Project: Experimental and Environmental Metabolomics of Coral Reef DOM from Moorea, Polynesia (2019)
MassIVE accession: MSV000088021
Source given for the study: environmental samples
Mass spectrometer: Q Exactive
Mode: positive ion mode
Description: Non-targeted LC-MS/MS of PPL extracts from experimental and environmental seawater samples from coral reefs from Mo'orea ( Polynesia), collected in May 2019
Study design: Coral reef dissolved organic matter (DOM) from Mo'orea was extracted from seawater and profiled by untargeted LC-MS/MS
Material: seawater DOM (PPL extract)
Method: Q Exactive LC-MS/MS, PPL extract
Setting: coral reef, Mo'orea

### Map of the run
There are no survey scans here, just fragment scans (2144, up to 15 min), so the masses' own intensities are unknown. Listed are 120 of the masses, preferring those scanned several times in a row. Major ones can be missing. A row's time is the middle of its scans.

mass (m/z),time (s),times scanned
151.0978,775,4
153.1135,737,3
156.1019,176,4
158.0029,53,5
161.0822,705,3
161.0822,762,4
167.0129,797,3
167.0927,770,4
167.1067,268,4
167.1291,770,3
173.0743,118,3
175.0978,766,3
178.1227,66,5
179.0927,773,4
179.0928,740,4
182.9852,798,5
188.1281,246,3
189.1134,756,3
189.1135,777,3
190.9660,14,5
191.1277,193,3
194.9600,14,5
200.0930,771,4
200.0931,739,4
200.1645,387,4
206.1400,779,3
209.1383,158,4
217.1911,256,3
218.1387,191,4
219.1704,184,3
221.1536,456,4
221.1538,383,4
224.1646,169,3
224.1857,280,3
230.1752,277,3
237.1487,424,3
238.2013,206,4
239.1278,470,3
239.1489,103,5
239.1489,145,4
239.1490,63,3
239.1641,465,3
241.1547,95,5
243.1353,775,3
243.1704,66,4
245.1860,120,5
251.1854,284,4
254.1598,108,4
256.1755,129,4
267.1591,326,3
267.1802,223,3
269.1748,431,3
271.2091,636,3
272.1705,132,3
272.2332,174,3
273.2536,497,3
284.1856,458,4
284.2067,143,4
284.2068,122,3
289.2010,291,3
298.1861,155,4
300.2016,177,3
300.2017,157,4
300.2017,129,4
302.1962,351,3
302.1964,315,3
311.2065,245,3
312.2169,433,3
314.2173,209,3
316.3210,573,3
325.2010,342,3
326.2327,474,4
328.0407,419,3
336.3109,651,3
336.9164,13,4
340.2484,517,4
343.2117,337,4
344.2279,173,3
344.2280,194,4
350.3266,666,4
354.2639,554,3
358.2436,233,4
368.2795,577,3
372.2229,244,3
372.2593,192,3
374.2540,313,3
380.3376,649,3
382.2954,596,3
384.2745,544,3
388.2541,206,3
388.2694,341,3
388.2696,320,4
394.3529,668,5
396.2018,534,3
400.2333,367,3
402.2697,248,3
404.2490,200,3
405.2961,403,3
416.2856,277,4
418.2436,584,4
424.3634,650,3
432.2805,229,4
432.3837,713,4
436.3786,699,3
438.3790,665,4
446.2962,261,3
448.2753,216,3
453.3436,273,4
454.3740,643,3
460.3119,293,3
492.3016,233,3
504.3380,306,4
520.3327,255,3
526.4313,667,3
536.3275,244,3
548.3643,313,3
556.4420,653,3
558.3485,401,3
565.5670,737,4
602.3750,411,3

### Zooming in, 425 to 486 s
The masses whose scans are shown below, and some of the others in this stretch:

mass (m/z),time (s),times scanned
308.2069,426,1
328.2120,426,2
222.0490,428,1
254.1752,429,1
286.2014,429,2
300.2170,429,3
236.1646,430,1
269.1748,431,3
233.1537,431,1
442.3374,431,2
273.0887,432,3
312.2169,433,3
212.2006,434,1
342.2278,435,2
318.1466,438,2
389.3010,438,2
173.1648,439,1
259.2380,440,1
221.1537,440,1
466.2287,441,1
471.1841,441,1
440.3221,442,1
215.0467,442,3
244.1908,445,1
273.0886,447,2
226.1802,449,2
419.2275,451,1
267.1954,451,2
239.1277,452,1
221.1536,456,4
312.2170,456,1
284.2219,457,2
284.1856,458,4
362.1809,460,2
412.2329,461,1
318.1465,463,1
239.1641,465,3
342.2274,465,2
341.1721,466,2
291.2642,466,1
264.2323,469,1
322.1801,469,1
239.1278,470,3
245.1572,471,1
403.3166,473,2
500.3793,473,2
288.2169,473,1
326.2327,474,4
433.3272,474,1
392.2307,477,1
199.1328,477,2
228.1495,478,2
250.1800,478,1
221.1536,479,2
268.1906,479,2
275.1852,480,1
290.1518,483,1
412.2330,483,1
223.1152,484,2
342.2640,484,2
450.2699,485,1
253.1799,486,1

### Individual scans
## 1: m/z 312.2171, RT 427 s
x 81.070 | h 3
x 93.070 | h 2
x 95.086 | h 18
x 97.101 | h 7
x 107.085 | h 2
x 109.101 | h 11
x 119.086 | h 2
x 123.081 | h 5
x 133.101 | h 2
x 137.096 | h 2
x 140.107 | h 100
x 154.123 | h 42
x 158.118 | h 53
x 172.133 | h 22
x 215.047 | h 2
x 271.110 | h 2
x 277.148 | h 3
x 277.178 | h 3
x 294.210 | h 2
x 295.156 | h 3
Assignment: The ion is C17H30NO4+.
Annotated peaks: 95.086 C7H11+; 97.101 C7H13+; 109.101 C8H13+; 123.081 C8H11O+; 140.107 C8H14NO+; 154.123 C9H16NO+; 158.118 C8H16NO2+; 172.133 C9H18NO2+

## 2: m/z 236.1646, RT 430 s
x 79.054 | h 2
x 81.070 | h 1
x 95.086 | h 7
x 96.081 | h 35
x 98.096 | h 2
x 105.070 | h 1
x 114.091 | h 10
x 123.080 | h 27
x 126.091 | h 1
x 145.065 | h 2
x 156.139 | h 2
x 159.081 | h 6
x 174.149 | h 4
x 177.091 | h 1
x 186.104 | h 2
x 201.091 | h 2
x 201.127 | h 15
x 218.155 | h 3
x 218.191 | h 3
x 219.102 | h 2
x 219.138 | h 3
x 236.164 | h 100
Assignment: The ion is C14H22NO2+.
Annotated peaks: 79.054 C6H7+; 95.086 C7H11+; 96.081 C6H10N+; 98.096 C6H12N+; 105.070 C8H9+; 114.091 C6H12NO+; 123.080 C8H11O+; 156.139 C9H18NO+; 159.081 C11H11O+; 201.127 C14H17O+; 218.155 C14H20NO+; 219.138 C14H19O2+; 236.164 C14H22NO2+ (precursor)

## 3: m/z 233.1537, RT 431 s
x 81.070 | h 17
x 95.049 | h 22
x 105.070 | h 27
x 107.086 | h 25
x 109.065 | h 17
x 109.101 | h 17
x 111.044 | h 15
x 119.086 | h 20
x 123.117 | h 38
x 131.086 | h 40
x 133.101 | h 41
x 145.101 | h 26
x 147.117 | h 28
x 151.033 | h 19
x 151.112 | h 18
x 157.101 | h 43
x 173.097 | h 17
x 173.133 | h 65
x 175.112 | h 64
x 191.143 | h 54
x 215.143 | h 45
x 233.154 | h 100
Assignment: The ion is C15H21O2+.
Annotated peaks: 81.070 C6H9+; 95.049 C6H7O+; 105.070 C8H9+; 107.086 C8H11+; 109.065 C7H9O+; 109.101 C8H13+; 111.044 C6H7O2+; 119.086 C9H11+; 123.117 C9H15+; 131.086 C10H11+; 133.101 C10H13+; 145.101 C11H13+; 147.117 C11H15+; 151.112 C10H15O+; 157.101 C12H13+; 173.097 C12H13O+; 173.133 C13H17+; 175.112 C12H15O+; 191.143 C13H19O+; 215.143 C15H19O+; 233.154 C15H21O2+ (precursor)

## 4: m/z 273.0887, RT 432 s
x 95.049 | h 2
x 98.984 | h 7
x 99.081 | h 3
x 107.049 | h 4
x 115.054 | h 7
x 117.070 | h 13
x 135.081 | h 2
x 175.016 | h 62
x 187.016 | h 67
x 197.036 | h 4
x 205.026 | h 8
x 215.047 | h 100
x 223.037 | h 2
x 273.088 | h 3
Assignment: Ion formula probably C12H18O5P+.
Annotated peaks: 98.984 H4O4P+; 107.049 C7H7O+; 115.054 C9H7+; 117.070 C9H9+; 175.016 C6H8O4P+; 187.016 C7H8O4P+; 205.026 C7H10O5P+; 215.047 C9H12O4P+; 273.088 C12H18O5P+ (precursor)

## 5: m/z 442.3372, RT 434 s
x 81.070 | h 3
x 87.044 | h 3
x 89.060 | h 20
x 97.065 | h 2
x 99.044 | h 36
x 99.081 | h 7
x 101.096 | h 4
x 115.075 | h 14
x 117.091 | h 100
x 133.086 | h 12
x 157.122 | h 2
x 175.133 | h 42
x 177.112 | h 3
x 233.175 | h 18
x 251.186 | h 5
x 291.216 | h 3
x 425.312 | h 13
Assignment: Likely PPG (7), CC(O)COC(C)COC(C)COC(C)COC(C)COC(C)COC(C)CO (C21H44O8, [M+NH4]+).
Chance of each structure for C21H44O8 [M+NH4]+: PPG (7), CC(O)COC(C)COC(C)COC(C)COC(C)COC(C)COC(C)CO, p=73%; CC(O)COCC(C)OCC(C)OCC(C)OCC(C)OCC(C)OCC(C)O, p=4%; other, p=23%
Annotated peaks: 89.060 C4H9O2+ (piece *COC(C)CO); 99.044 C5H7O2+; 99.081 C6H11O+; 101.096 C6H13O+; 115.075 C6H11O2+; 117.091 C6H13O2+; 133.086 C6H13O3+; 175.133 C9H19O3+; 233.175 C12H25O4+; 251.186 C12H27O5+; 425.312 C21H45O8+

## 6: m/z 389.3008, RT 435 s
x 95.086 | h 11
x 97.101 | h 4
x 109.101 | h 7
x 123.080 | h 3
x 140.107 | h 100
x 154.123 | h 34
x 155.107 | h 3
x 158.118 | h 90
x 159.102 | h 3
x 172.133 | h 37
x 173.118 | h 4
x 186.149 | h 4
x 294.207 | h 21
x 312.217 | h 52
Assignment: Ion formula probably C20H41N2O5+.
Annotated peaks: 95.086 C7H11+; 109.101 C8H13+; 140.107 C8H14NO+; 154.123 C9H16NO+; 158.118 C8H16NO2+; 172.133 C9H18NO2+; 173.118 C9H17O3+; 294.207 C17H28NO3+; 312.217 C17H30NO4+

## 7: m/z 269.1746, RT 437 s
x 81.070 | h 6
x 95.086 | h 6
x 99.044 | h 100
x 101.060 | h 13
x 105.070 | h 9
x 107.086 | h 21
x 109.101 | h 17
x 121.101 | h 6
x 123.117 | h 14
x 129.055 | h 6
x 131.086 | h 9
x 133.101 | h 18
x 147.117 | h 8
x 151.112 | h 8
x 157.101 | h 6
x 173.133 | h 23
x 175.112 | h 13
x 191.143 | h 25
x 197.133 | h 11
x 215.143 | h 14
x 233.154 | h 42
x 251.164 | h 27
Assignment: The ion is C15H25O4+.
Annotated peaks: 81.070 C6H9+; 95.086 C7H11+; 99.044 C5H7O2+; 101.060 C5H9O2+; 105.070 C8H9+; 107.086 C8H11+; 109.101 C8H13+; 121.101 C9H13+; 123.117 C9H15+; 129.055 C6H9O3+; 131.086 C10H11+; 133.101 C10H13+; 147.117 C11H15+; 151.112 C10H15O+; 157.101 C12H13+; 173.133 C13H17+; 175.112 C12H15O+; 191.143 C13H19O+; 197.133 C15H17+; 215.143 C15H19O+; 233.154 C15H21O2+; 251.164 C15H23O3+

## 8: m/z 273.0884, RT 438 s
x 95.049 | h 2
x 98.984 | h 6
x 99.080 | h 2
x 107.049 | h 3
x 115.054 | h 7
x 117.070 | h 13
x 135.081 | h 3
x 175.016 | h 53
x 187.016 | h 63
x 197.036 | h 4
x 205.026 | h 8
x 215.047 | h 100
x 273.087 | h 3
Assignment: Ion formula probably C12H18O5P+.
Annotated peaks: 98.984 H4O4P+; 115.054 C9H7+; 117.070 C9H9+; 175.016 C6H8O4P+; 187.016 C7H8O4P+; 205.026 C7H10O5P+; 215.047 C9H12O4P+; 273.087 C12H18O5P+ (precursor)

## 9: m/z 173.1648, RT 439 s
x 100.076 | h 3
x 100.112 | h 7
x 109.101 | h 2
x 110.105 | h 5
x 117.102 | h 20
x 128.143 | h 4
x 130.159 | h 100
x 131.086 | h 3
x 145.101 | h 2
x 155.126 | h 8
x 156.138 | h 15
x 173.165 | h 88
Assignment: C9H21N2O+; most likely C9H20N2O as [M+H]+. No structure assigned.
Chance of each structure for C9H20N2O [M+H]+: 1,1-dibutylurea, CCCCN(CCCC)C(N)=O, p=46%; other, p=54%
Annotated peaks: 100.112 C6H14N+; 117.102 C5H13N2O+; 130.159 C8H20N+; 156.138 C9H18NO+; 173.165 C9H21N2O+ (precursor)

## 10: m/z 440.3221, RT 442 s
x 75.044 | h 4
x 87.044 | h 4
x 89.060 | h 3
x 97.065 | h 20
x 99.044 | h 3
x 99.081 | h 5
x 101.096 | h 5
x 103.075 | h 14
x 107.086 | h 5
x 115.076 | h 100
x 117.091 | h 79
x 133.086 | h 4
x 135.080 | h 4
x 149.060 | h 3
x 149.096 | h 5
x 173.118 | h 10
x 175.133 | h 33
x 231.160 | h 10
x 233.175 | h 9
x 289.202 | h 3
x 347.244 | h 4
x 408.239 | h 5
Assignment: C21H46NO8+; most likely C21H42O8 as [M+NH4]+. No structure assigned.
Annotated peaks: 87.044 C4H7O2+; 97.065 C6H9O+; 99.081 C6H11O+; 101.096 C6H13O+; 103.075 C5H11O2+; 107.086 C8H11+; 115.076 C6H11O2+; 117.091 C6H13O2+; 149.096 C10H13O+; 173.118 C9H17O3+; 175.133 C9H19O3+; 231.160 C12H23O4+; 233.175 C12H25O4+

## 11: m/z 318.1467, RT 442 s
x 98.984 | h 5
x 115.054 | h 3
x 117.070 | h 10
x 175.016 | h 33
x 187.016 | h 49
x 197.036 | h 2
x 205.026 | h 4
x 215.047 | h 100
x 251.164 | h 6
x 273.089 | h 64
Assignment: Mass differences fit C2H7N to 273.089. Fragments with one fitting formula: 117.070 C9H9+. Ranked ion formulas (unconfirmed): C14H25NO5P+ 0.44. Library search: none.

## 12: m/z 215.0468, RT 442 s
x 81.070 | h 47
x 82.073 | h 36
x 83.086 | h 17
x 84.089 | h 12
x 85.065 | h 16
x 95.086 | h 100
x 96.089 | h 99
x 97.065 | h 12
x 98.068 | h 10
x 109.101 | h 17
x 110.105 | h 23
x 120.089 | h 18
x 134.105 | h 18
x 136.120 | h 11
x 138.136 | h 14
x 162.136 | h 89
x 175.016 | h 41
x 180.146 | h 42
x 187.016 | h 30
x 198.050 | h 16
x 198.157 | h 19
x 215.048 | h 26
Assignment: The ion is C9H12O4P+. A better scan would help confirm this. Much of the strong signal is not assigned to this ion.

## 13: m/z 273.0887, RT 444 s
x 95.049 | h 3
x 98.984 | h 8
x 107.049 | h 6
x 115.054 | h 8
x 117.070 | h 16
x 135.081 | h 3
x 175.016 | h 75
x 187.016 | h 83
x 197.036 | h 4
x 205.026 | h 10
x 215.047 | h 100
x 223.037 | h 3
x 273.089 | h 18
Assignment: Ion formula probably C12H18O5P+.
Annotated peaks: 98.984 H4O4P+; 107.049 C7H7O+; 115.054 C9H7+; 117.070 C9H9+; 175.016 C6H8O4P+; 187.016 C7H8O4P+; 197.036 C9H10O3P+; 205.026 C7H10O5P+; 215.047 C9H12O4P+; 273.089 C12H18O5P+ (precursor)

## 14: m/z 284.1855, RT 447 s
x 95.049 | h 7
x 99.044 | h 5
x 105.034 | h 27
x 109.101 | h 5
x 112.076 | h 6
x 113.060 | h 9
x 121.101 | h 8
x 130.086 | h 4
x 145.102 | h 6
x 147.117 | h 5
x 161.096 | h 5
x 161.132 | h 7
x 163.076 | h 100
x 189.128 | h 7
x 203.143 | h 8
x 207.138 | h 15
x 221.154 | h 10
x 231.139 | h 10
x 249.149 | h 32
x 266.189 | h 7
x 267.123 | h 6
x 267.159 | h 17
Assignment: C15H26NO4+; most likely C15H22O4 as [M+NH4]+. No structure assigned.
Annotated peaks: 95.049 C6H7O+; 99.044 C5H7O2+; 105.034 C7H5O+; 109.101 C8H13+; 113.060 C6H9O2+; 121.101 C9H13+; 145.102 C11H13+; 147.117 C11H15+; 161.132 C12H17+; 189.128 C13H17O+; 203.143 C14H19O+; 207.138 C13H19O2+; 221.154 C14H21O2+; 231.139 C15H19O2+; 249.149 C15H21O3+; 267.159 C15H23O4+

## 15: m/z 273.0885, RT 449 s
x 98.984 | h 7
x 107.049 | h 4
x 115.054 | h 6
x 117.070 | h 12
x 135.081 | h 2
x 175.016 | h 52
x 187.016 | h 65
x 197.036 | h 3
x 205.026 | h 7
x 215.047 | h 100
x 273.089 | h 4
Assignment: Ion formula probably C12H18O5P+.
Annotated peaks: 98.984 H4O4P+; 107.049 C7H7O+; 115.054 C9H7+; 117.070 C9H9+; 175.016 C6H8O4P+; 187.016 C7H8O4P+; 205.026 C7H10O5P+; 215.047 C9H12O4P+; 273.089 C12H18O5P+ (precursor)

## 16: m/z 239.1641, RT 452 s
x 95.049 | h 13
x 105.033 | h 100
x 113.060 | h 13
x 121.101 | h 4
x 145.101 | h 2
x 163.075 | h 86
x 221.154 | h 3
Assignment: C14H23O3+; most likely C14H22O3 as [M+H]+. No structure assigned.
Annotated peaks: 95.049 C6H7O+; 105.033 C7H5O+; 113.060 C6H9O2+

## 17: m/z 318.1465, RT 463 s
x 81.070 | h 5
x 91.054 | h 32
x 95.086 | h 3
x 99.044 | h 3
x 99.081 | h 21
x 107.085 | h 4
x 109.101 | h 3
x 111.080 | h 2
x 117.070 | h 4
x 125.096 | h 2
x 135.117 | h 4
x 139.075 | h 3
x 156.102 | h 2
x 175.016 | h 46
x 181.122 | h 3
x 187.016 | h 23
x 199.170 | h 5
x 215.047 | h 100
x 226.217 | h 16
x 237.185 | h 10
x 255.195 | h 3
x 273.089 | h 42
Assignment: Mass differences fit C2H7N to 273.089. Fragments with one fitting formula: 99.081 C6H11O+, 91.054 C7H7+. Often a marker: 91.054 (benzyl or tropylium); isomers are possible. Ranked ion formulas (unconfirmed): C14H25NO5P+ 0.36. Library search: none.

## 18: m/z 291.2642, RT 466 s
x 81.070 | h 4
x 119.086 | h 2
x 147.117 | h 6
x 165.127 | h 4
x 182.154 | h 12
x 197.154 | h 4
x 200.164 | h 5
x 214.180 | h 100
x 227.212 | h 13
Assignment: Ranked ion formulas (unconfirmed): C15H35N2O3+ 0.09. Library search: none.

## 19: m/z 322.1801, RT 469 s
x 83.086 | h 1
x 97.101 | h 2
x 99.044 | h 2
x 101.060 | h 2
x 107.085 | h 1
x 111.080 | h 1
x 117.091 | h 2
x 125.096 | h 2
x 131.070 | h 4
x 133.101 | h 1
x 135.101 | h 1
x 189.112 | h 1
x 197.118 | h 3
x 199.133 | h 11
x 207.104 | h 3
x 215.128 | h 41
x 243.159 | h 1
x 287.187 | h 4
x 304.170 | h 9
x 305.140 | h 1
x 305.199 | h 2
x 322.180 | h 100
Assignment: Mass differences fit H2O to 304.170. Fragments with one fitting formula: 131.070 C6H11O3+, 125.096 C8H13O+, 117.091 C6H13O2+, 97.101 C7H13+. Formula: undetermined. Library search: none.

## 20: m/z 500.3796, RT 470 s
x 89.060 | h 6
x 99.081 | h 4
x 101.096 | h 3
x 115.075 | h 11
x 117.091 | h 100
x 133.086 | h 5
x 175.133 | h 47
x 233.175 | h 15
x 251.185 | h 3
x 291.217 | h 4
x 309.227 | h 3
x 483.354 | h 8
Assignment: Likely PPG (8), CC(O)COC(C)COC(C)COC(C)COC(C)COC(C)COC(C)COC(C)CO (C24H50O9, [M+NH4]+). Class: Organooxygen compounds.
Chance of each structure for C24H50O9 [M+NH4]+: PPG (8), CC(O)COC(C)COC(C)COC(C)COC(C)COC(C)COC(C)COC(C)CO, p=77%; OCCCOCCCOCCCOCCCOCCCOCCCOCCCOCCCO, p=5%; CC(O)COC(C)COC(C)COC(C)COCC(C)OCC(C)OCC(C)OCC(C)O, p=4%; other, p=14%
Annotated peaks: 89.060 C4H9O2+ (piece *COC(C)CO); 115.075 C6H11O2+; 117.091 C6H13O2+; 133.086 C6H13O3+; 175.133 C9H19O3+; 233.175 C12H25O4+; 483.354 C24H51O9+

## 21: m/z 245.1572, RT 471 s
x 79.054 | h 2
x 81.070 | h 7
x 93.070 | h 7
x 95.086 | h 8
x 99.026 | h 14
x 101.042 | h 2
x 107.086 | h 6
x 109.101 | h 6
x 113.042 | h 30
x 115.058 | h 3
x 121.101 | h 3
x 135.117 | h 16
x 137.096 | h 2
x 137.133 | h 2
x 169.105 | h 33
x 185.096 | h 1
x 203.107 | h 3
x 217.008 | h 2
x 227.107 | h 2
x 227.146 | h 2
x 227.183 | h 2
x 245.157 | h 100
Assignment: Ranked ion formulas (unconfirmed): C13H25O2S+ 0.85. Under C13H25O2S+: peaks explained: 227.146 C13H23OS+, 169.105 C10H17S+, 137.133 C10H17+, 137.096 C9H13O+, 135.117 C10H15+, 121.101 C9H13+, 115.058 C6H11S+, 113.042 C6H9S+, 109.101 C8H13+, 107.086 C8H11+, 101.042 C5H9S+, 99.026 C5H7S+, 95.086 C7H11+, 93.070 C7H9+, 81.070 C6H9+, 79.054 C6H7+. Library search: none.

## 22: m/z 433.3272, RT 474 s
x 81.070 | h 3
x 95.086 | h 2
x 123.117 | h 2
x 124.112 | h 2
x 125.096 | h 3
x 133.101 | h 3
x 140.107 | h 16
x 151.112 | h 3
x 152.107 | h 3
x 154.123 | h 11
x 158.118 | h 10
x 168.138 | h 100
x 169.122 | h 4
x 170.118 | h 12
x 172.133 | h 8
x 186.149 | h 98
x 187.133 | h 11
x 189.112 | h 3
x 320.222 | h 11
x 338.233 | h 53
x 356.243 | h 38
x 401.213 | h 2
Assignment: Ion formula probably C22H45N2O6+.
Annotated peaks: 140.107 C8H14NO+; 154.123 C9H16NO+; 158.118 C8H16NO2+; 168.138 C10H18NO+; 169.122 C10H17O2+; 170.118 C9H16NO2+; 172.133 C9H18NO2+; 186.149 C10H20NO2+; 187.133 C10H19O3+; 320.222 C19H30NO3+; 338.233 C19H32NO4+; 356.243 C19H34NO5+

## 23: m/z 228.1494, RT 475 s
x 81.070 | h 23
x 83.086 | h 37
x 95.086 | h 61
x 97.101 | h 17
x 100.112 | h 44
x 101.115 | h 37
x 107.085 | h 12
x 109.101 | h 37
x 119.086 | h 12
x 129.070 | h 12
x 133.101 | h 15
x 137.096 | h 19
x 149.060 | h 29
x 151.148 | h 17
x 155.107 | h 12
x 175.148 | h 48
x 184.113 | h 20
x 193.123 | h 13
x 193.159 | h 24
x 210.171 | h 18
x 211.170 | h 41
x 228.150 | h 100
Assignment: Ion formula probably C14H18N3+. A better scan would help confirm this.
Annotated peaks: 81.070 C6H9+; 83.086 C6H11+; 95.086 C7H11+; 97.101 C7H13+; 100.112 C6H14N+; 107.085 C8H11+; 109.101 C8H13+; 119.086 C9H11+; 129.070 C10H9+; 133.101 C10H13+; 184.113 C13H14N+; 228.150 C14H18N3+ (precursor)

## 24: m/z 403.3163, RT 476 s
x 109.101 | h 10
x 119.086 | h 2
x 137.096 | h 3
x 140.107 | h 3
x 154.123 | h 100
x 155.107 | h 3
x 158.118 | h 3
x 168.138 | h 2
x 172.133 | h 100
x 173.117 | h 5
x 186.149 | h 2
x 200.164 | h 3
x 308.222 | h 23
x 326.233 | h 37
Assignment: Ranked ion formulas (unconfirmed): C21H43N2O5+ 0.82. Under C21H43N2O5+: fragments: 326.233 C18H32NO4+, 308.222 C18H30NO3+, 173.117 C9H17O3+, 172.133 C9H18NO2+, 154.123 C9H16NO+, 109.101 C8H13+. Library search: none.

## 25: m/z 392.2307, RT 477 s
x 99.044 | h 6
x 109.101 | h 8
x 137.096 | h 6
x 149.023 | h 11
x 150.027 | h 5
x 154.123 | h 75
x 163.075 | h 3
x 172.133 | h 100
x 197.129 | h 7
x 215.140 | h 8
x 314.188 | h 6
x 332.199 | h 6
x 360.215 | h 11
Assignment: Fragments with one fitting formula: 172.133 C9H18NO2+, 154.123 C9H16NO+, 137.096 C9H13O+, 109.101 C8H13+, 99.044 C5H7O2+. Formula: undetermined. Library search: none.

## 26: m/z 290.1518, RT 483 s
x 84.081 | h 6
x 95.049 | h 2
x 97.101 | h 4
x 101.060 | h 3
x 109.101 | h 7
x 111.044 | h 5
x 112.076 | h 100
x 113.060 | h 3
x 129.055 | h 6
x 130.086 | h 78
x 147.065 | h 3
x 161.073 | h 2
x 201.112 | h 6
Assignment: Fragments with one fitting formula: 130.086 C6H12NO2+, 129.055 C6H9O3+, 112.076 C6H10NO+, 111.044 C6H7O2+, 109.101 C8H13+, 84.081 C5H10N+. Formula: undetermined. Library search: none.

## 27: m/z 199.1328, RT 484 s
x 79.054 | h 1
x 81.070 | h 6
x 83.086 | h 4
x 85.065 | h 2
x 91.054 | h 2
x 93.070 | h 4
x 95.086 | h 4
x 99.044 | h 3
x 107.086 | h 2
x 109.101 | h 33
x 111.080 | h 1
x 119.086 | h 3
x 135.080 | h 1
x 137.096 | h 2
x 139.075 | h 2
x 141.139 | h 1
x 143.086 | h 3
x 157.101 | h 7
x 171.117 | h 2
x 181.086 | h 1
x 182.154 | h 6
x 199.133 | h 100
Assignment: C11H19O3+; most likely C11H18O3 as [M+H]+. No structure assigned.
Annotated peaks: 79.054 C6H7+; 81.070 C6H9+; 83.086 C6H11+; 85.065 C5H9O+; 91.054 C7H7+; 93.070 C7H9+; 95.086 C7H11+; 99.044 C5H7O2+; 107.086 C8H11+; 109.101 C8H13+; 111.080 C7H11O+; 119.086 C9H11+; 135.080 C9H11O+; 137.096 C9H13O+; 139.075 C8H11O2+; 199.133 C11H19O3+ (precursor)

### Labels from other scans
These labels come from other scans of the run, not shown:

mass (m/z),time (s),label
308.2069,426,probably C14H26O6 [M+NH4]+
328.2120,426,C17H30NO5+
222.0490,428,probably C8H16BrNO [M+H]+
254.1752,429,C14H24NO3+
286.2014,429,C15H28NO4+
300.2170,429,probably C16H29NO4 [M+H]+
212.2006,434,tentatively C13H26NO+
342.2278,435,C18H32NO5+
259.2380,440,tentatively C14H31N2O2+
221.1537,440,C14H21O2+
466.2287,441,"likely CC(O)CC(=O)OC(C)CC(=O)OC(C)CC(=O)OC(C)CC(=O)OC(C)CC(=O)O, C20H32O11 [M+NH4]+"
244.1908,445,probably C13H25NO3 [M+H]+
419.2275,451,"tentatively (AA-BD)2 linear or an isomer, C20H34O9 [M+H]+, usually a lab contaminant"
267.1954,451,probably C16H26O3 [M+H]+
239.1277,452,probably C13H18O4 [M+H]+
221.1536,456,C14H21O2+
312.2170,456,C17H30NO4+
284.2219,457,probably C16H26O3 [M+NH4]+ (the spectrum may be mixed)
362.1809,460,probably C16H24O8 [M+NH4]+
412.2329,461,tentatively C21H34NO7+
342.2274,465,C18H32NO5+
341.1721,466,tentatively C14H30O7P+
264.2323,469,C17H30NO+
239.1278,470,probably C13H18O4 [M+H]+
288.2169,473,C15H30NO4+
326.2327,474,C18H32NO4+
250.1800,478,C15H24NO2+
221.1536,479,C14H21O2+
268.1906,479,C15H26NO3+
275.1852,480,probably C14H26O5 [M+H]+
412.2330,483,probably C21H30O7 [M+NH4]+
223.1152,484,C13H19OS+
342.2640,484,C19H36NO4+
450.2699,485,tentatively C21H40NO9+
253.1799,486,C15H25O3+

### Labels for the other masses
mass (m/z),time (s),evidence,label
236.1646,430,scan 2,C14H22NO2+
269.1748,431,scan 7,C15H25O4+
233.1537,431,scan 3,C15H21O2+
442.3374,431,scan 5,"likely PPG (7), C21H44O8 [M+NH4]+, usually a lab contaminant"
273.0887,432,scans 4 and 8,tentatively C12H18O5P+
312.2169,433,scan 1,C17H30NO4+
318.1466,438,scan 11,unassigned
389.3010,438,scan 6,tentatively C20H41N2O5+
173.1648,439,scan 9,probably C9H20N2O [M+H]+
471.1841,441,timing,probably [M+Na]+ of the molecule that gives 466.2287 (C20H32O11)
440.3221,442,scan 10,probably C21H42O8 [M+NH4]+
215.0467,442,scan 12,probably C9H12O4P+ (the spectrum may be mixed)
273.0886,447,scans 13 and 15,tentatively C12H18O5P+
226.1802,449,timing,probably [M+H-H2O]+ of the molecule that gives 244.1908 (C13H25NO3)
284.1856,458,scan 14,probably C15H22O4 [M+NH4]+
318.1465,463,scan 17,unassigned
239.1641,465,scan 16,probably C14H22O3 [M+H]+
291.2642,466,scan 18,unassigned
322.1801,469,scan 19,unassigned
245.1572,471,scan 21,unassigned
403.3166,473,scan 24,unassigned
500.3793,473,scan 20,"likely PPG (8), C24H50O9 [M+NH4]+, usually a lab contaminant"
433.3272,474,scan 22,tentatively C22H45N2O6+
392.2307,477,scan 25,unassigned
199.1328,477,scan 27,probably C11H18O3 [M+H]+
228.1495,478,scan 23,tentatively C14H18N3+
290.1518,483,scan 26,unassigned

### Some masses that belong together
- At 441 s, 2 masses probably come from one molecule, likely CC(O)CC(=O)OC(C)CC(=O)OC(C)CC(=O)OC(C)CC(=O)OC(C)CC(=O)O (C20H32O11): 466.2287 [M+NH4]+ and 471.1841 [M+Na]+.
- At 445 s, 2 masses probably come from one molecule, C13H25NO3: 244.1908 [M+H]+ and 226.1802 [M+H-H2O]+.